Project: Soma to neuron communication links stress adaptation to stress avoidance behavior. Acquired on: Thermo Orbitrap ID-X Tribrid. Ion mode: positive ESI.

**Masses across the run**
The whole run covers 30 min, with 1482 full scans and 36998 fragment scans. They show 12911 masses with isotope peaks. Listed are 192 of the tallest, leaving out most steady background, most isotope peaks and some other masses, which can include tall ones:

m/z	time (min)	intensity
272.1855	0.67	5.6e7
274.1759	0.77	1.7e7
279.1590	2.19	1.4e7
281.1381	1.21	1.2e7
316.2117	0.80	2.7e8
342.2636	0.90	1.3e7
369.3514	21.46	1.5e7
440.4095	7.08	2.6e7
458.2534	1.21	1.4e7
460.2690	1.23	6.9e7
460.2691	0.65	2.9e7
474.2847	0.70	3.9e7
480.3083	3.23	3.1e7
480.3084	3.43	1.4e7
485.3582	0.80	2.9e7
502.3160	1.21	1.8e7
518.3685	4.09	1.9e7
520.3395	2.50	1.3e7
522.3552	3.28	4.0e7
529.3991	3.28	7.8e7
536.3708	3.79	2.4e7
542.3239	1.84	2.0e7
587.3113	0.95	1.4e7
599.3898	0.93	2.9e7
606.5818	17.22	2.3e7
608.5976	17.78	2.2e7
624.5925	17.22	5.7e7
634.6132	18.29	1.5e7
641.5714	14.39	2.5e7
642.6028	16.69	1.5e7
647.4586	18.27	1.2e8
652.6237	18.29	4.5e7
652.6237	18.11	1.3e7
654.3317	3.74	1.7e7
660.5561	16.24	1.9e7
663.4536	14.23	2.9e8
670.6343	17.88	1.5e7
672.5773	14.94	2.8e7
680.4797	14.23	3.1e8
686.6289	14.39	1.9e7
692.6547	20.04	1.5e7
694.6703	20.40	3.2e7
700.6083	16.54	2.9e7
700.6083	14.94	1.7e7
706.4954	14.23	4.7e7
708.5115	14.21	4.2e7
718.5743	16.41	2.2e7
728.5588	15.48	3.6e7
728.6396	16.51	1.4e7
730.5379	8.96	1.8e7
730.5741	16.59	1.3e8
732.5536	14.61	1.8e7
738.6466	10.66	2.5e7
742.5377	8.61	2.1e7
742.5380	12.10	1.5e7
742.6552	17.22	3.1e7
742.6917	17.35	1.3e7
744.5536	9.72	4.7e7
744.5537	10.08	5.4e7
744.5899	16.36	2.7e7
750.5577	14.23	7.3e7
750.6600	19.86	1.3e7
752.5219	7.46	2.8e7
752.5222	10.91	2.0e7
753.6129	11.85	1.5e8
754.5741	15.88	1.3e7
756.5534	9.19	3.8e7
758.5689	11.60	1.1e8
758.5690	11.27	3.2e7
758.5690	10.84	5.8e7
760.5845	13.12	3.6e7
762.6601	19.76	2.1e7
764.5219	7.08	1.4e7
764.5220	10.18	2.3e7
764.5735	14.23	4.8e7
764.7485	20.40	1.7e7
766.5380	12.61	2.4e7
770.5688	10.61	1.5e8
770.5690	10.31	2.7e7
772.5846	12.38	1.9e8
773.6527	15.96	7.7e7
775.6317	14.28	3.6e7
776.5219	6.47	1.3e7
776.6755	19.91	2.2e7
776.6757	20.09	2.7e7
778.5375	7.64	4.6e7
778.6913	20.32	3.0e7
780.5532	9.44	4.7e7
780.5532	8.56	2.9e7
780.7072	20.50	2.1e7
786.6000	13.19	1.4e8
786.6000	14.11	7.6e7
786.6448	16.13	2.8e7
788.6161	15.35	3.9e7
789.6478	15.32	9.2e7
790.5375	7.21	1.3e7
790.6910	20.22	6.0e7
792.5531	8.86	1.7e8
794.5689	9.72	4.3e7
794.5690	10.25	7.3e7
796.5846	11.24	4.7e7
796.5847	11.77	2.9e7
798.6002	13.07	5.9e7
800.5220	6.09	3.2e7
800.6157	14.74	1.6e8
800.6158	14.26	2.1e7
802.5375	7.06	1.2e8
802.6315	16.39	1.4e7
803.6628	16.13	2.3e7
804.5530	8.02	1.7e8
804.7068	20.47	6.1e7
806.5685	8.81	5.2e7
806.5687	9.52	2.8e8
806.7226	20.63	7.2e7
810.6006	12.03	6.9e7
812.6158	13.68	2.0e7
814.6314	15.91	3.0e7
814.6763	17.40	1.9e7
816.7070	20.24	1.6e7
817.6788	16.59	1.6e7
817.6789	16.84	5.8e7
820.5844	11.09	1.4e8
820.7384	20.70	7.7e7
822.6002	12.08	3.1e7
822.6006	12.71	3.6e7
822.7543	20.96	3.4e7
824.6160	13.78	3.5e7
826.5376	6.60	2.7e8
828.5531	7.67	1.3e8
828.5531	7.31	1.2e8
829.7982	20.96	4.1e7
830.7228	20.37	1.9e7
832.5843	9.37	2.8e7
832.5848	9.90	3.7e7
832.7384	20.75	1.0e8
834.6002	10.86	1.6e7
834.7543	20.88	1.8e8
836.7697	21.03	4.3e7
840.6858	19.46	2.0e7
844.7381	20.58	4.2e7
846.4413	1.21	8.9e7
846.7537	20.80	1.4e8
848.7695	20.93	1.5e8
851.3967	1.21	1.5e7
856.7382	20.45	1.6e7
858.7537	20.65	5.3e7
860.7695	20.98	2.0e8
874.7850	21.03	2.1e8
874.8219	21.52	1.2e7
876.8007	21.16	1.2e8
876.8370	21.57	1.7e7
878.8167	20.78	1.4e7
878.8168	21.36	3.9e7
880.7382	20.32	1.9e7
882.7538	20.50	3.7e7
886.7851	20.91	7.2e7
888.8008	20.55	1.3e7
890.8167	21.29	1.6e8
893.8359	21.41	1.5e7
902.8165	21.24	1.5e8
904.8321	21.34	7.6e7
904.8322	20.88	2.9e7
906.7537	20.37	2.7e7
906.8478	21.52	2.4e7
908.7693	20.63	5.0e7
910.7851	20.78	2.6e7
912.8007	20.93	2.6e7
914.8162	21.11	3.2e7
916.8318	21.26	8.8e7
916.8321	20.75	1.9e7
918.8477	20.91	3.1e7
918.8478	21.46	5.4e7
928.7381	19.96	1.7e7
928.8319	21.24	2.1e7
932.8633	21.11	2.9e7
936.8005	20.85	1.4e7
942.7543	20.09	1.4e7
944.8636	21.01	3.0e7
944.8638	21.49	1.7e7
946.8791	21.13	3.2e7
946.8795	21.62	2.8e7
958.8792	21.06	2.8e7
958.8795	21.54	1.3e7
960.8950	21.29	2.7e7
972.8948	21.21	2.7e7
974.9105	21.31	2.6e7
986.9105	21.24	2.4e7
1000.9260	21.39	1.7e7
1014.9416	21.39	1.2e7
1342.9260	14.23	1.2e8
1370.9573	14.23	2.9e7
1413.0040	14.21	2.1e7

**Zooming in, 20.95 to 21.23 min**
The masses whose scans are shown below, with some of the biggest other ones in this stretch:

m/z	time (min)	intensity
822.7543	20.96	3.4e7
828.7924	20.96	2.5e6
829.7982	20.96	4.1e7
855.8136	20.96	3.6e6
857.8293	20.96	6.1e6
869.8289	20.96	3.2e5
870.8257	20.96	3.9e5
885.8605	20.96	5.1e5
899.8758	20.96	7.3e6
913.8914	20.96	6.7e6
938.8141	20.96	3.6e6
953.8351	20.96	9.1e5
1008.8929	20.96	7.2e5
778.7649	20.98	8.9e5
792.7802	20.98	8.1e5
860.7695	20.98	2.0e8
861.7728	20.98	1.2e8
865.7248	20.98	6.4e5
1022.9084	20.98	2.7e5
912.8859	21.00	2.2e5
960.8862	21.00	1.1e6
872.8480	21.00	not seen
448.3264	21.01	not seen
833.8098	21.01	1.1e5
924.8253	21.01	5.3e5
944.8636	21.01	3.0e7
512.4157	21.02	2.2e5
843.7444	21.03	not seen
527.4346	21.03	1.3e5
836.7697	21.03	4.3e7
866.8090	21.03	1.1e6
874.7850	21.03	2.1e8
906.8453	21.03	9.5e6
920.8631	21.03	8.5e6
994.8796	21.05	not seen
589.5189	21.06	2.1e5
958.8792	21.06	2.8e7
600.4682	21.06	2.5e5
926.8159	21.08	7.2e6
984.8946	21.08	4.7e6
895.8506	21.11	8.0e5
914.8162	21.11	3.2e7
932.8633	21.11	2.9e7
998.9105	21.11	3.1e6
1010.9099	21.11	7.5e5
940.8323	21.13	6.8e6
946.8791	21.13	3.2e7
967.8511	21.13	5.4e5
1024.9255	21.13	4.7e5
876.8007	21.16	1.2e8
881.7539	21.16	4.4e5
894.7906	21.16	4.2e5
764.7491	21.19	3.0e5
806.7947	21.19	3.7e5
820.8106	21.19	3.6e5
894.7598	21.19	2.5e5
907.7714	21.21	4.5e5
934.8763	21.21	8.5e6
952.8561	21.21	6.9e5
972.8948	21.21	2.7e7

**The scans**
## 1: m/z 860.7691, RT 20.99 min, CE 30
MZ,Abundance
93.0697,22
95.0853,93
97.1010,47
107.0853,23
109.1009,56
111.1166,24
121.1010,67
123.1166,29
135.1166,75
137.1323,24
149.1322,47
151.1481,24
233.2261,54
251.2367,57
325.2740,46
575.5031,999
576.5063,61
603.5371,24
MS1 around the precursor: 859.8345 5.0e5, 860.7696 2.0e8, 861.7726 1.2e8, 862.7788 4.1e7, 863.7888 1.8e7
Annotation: [M+NH4]+ of TG 51:3, C54H98O6 (rule-based lipid annotation).
Annotated peaks:
575.5031 C37H67O4+
325.2740 C20H37O3+
251.2367 C17H31O+
233.2261 C17H29+
149.1322 C11H17+
135.1166 C10H15+
121.1010 C9H13+
109.1009 C8H13+
97.1010 C7H13+
95.0853 C7H11+

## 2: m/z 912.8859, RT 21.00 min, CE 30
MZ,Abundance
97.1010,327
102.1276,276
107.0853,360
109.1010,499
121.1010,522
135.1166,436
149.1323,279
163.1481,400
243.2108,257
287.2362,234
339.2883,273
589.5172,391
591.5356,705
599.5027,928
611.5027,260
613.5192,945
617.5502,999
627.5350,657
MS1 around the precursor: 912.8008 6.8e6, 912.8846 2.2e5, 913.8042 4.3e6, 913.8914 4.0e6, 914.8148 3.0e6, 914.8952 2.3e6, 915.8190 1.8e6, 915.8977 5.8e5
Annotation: Small ions: 163.1481 C12H19+, 149.1323 C11H17+, 135.1166 C10H15+, 121.1010 C9H13+, 109.1010 C8H13+, 107.0853 C8H11+, 102.1276 C6H16N+, 97.1010 C7H13+. The spectrum may be mixed.

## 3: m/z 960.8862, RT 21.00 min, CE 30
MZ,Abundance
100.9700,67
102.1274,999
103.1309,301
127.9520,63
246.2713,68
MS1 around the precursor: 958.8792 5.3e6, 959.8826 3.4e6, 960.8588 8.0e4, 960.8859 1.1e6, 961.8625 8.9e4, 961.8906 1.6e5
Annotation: Tentative composition C61H116NO6+. The selected precursor is its M+2 isotope peak. (p = 0.82)

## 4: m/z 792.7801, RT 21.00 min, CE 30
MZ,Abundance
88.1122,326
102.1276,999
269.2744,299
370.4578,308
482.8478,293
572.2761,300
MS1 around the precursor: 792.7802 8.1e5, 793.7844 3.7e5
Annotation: Tentative composition C51H102NO4+. (p = 0.55)

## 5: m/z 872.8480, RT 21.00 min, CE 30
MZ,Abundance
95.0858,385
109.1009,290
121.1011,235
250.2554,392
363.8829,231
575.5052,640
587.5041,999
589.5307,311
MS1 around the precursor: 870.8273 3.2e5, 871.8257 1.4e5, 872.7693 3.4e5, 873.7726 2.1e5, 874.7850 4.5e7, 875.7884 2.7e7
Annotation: Small ions: 121.1011 C9H13+, 109.1009 C8H13+.

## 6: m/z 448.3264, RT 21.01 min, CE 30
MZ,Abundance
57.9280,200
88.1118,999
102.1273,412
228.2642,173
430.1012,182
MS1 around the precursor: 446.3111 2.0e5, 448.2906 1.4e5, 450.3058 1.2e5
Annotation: Small ions: 102.1273 C6H16N+, 88.1118 C5H14N+. Ranked ion formulas (unconfirmed): C23H46NO7+, score 0.41.

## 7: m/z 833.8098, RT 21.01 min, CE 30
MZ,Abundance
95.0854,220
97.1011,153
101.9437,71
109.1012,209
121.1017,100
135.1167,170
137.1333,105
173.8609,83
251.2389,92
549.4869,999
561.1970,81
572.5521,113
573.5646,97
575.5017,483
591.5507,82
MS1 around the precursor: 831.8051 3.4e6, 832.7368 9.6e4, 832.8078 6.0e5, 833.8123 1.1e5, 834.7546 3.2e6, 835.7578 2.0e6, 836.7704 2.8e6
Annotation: Small ions: 135.1167 C10H15+, 109.1012 C8H13+, 97.1011 C7H13+, 95.0854 C7H11+.

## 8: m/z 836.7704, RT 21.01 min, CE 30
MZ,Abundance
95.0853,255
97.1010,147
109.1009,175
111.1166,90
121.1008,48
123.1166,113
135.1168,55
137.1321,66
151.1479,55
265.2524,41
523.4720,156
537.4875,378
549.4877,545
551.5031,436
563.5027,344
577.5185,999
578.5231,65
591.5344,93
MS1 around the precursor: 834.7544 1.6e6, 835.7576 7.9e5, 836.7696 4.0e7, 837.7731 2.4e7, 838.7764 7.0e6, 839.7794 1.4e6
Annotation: [M+NH4]+ of TG 49:1, C52H98O6 (rule-based lipid annotation).
Annotated peaks:
591.5344 C38H71O4+
577.5185 C37H69O4+
563.5027 C36H67O4+
551.5031 C35H67O4+
549.4877 C35H65O4+
537.4875 C34H65O4+
523.4720 C33H63O4+
265.2524 C18H33O+
151.1479 C11H19+
137.1321 C10H17+
135.1168 C10H15+
123.1166 C9H15+
121.1008 C9H13+
111.1166 C8H15+
109.1009 C8H13+
97.1010 C7H13+
95.0853 C7H11+

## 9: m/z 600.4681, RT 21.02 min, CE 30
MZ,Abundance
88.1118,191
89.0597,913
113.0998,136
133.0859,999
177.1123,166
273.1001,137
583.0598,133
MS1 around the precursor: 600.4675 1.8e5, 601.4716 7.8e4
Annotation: [M+NH4]+ of C30H62O10; probably Polidocanol, CCCCCCCCCCCCOCCOCCOCCOCCOCCOCCOCCOCCOCCO or a near isomer. (p = 0.85). Class: Organooxygen compounds.
Annotated peaks:
177.1123 C8H17O4+
133.0859 C6H13O3+
89.0597 C4H9O2+

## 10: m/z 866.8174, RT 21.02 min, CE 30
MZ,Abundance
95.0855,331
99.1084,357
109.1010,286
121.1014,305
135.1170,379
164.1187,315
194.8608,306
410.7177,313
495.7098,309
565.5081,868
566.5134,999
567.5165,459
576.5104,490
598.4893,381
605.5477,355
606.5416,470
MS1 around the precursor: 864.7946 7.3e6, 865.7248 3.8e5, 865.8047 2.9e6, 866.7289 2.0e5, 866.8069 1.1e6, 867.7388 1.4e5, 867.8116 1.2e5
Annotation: Tentative composition C54H108NO6+.

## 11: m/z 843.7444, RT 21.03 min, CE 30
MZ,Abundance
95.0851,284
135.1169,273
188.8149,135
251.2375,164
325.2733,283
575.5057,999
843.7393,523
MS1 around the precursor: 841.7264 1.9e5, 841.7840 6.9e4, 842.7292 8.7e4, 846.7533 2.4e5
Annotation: Tentative composition C54H99O6+.

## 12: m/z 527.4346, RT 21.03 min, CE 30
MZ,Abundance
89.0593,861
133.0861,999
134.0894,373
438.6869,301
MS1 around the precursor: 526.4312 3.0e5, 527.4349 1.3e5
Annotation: Ion C27H60NO8+, likely [M+NH4]+ of C27H56O8; structure open. The selected precursor is its M+1 isotope peak. (p = 0.83)

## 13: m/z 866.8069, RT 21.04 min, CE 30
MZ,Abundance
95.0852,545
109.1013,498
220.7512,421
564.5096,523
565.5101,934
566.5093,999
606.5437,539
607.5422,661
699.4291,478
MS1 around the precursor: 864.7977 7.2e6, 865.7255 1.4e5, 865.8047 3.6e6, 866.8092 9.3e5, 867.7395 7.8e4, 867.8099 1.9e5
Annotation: Tentative composition C54H106NO6+. The selected precursor is its M+2 isotope peak.

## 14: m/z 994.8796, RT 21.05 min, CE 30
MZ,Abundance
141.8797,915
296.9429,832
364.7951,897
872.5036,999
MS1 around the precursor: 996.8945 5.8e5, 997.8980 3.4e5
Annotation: Tentative composition C64H116NO6+. Much of the strong signal is not assigned to this ion.

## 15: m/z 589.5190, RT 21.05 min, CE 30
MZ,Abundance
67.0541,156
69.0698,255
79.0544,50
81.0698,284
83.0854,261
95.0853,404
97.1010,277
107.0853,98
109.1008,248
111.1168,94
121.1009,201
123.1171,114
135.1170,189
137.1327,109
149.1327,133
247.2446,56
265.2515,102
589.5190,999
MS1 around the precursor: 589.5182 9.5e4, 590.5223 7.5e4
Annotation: Ion formula C38H69O4+; adduct and structure open. (p = 0.99). Class: Glycerolipids.
Annotated peaks:
589.5190 C38H69O4+ (precursor)
265.2515 C18H33O+
149.1327 C11H17+
137.1327 C10H17+
135.1170 C10H15+
123.1171 C9H15+
121.1009 C9H13+
111.1168 C8H15+
109.1008 C8H13+
107.0853 C8H11+
97.1010 C7H13+
95.0853 C7H11+
83.0854 C6H11+
81.0698 C6H9+
79.0544 C6H7+
69.0698 C5H9+
67.0541 C5H7+

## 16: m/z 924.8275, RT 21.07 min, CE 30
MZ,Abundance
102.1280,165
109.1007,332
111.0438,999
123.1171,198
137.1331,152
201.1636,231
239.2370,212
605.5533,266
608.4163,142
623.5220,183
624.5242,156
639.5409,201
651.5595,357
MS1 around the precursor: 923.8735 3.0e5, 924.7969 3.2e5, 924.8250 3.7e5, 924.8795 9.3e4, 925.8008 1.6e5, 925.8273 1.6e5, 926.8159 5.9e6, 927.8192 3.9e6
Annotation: Small ions: 111.0438 C6H7O2+, 109.1007 C8H13+, 102.1280 C6H16N+. The spectrum may be mixed.

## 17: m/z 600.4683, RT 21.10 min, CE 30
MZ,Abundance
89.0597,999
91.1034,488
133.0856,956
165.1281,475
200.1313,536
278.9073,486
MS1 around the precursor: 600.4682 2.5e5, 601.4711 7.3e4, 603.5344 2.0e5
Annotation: Tentatively Polidocanol, CCCCCCCCCCCCOCCOCCOCCOCCOCCOCCOCCOCCOCCO or a related isomer (C30H62O10, [M+NH4]+).

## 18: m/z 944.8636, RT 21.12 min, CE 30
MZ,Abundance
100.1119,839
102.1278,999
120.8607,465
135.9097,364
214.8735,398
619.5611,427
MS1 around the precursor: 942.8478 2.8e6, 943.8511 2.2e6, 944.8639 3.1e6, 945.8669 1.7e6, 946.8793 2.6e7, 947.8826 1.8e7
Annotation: Tentative composition C60H114NO6+. (p = 0.75)

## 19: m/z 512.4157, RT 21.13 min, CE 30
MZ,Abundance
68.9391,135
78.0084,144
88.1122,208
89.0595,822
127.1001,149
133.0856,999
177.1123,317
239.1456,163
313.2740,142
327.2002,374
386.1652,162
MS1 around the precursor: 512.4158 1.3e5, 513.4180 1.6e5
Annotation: Small ions: 133.0856 C6H13O3+, 89.0595 C4H9O2+, 88.1122 C5H14N+. Commonly read as 133.0856 (polyethylene glycol unit), 89.0595 (polyethylene glycol unit), though other structures fit.

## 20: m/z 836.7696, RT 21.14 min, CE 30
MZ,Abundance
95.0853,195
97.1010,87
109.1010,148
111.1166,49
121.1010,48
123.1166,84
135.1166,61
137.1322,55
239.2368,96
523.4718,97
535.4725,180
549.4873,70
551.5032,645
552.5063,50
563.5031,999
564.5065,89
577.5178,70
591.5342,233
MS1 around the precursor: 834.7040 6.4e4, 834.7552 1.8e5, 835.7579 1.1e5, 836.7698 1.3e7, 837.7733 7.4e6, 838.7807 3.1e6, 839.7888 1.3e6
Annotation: triacylglycerol; TG 49:1; C52H98O6; [M+NH4]+.
Annotated peaks:
591.5342 C38H71O4+
577.5178 C37H69O4+
563.5031 C36H67O4+
551.5032 C35H67O4+
549.4873 C35H65O4+
535.4725 C34H63O4+
523.4718 C33H63O4+
239.2368 C16H31O+
137.1322 C10H17+
135.1166 C10H15+
123.1166 C9H15+
121.1010 C9H13+
111.1166 C8H15+
109.1010 C8H13+
97.1010 C7H13+
95.0853 C7H11+

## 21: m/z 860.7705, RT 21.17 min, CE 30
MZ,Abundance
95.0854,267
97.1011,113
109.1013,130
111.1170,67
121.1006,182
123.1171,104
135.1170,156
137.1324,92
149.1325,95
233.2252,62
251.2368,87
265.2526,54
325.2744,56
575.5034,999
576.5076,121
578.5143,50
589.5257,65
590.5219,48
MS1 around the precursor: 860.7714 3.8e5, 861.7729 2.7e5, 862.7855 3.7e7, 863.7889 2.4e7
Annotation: Level 3: TG 51:3 | C54H98O6 | [M+NH4]+.
Annotated peaks:
578.5143 C36H68NO4+
575.5034 C37H67O4+
265.2526 C18H33O+
251.2368 C17H31O+
233.2252 C17H29+
149.1325 C11H17+
137.1324 C10H17+
135.1170 C10H15+
123.1171 C9H15+
121.1006 C9H13+
111.1170 C8H15+
109.1013 C8H13+
97.1011 C7H13+
95.0854 C7H11+

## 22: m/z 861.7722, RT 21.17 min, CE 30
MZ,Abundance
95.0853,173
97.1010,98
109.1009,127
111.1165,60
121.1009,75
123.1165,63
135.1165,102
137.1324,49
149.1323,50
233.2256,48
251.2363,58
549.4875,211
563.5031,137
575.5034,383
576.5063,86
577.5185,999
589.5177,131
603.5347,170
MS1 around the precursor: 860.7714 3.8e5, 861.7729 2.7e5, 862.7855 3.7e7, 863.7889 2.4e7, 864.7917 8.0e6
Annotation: Tentative composition C54H102NO6+.

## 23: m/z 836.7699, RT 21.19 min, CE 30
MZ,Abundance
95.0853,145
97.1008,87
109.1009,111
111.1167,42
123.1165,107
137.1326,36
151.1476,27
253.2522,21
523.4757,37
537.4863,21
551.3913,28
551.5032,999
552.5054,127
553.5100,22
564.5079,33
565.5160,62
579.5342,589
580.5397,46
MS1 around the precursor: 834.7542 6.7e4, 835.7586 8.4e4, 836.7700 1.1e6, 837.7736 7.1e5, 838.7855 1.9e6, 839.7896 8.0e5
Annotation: Ion C52H102NO6+, likely [M+NH4]+ of C52H98O6; structure open. (p = 0.98). Class: Glycerolipids.
Annotated peaks:
579.5342 C37H71O4+
551.5032 C35H67O4+
123.1165 C9H15+
111.1167 C8H15+
109.1009 C8H13+
97.1008 C7H13+
95.0853 C7H11+

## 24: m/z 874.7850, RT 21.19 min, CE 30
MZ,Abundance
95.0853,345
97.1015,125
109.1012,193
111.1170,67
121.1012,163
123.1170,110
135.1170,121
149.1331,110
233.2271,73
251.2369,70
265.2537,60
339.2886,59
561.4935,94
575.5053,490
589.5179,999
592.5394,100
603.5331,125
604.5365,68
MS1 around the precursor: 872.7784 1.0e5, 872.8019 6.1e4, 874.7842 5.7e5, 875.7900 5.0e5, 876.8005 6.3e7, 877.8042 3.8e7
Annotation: Level 3: TG 52:3 | C55H100O6 | [M+NH4]+.
Annotated peaks:
603.5331 C39H71O4+
589.5179 C38H69O4+
339.2886 C21H39O3+
251.2369 C17H31O+
149.1331 C11H17+
135.1170 C10H15+
123.1170 C9H15+
121.1012 C9H13+
111.1170 C8H15+
109.1012 C8H13+
97.1015 C7H13+
95.0853 C7H11+

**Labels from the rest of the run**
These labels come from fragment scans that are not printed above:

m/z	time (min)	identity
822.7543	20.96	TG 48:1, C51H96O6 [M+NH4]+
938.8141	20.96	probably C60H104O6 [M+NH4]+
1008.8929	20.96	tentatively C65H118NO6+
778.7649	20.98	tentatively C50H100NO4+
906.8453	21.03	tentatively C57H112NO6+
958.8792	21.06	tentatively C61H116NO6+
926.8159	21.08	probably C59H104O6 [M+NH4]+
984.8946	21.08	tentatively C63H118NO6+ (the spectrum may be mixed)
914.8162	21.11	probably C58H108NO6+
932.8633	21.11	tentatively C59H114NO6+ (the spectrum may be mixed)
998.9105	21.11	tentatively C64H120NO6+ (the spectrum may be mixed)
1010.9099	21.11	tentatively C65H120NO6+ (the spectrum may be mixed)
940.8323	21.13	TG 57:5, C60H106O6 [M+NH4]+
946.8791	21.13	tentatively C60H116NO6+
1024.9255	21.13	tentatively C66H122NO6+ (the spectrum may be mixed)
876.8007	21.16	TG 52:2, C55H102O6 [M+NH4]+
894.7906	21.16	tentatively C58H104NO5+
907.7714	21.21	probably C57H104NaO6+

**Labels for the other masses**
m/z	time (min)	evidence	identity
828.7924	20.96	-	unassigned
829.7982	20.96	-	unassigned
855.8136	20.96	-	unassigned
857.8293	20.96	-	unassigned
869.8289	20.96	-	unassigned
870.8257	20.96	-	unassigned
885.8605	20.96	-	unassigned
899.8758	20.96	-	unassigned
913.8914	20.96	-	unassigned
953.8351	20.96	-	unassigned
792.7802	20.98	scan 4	tentatively C51H102NO4+
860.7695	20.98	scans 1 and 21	TG 51:3, C54H98O6 [M+NH4]+
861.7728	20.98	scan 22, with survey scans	probably an isotope peak of 860.7695
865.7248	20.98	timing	probably [M+Na]+ of the molecule that gives 860.7695 (TG 51:3)
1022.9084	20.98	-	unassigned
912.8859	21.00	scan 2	unassigned
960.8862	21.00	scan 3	perhaps an isotope peak of C61H116NO6+
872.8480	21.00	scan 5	unassigned
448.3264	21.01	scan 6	unassigned
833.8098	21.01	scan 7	unassigned
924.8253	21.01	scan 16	unassigned
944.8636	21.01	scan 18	tentatively C60H114NO6+
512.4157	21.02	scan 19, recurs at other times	unassigned (perhaps background, or a peak's tail)
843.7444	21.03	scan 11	tentatively C54H99O6+ (not in the survey scan, so doubtful)
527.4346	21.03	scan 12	perhaps an isotope peak of C27H60NO8+
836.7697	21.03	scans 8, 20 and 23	TG 49:1, C52H98O6 [M+NH4]+
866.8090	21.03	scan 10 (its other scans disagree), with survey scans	probably an isotope peak of 865.8041, and not the ion that its scan alone suggests
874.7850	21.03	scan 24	TG 52:3, C55H100O6 [M+NH4]+
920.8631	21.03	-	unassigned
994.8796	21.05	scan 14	tentatively C64H116NO6+ (the spectrum may be mixed) (not in the survey scan, so doubtful)
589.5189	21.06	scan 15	C38H69O4+
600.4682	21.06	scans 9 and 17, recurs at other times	likely Polidocanol or an isomer, C30H62O10 [M+NH4]+, usually a lab contaminant (perhaps background, or a peak's tail)
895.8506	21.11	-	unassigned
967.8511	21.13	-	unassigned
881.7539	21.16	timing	probably [M+Na]+ of the molecule that gives 876.8007 (TG 52:2)
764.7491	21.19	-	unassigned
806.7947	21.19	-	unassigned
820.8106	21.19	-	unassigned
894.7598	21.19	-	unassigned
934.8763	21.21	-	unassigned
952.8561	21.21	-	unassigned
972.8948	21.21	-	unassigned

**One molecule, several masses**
- At 20.98 min, 2 masses probably come from one molecule, TG 51:3 (C54H98O6): 860.7695 [M+NH4]+ and 865.7248 [M+Na]+.
- At 21.16 min, 2 masses probably come from one molecule, TG 52:2 (C55H102O6): 876.8007 [M+NH4]+ and 881.7539 [M+Na]+.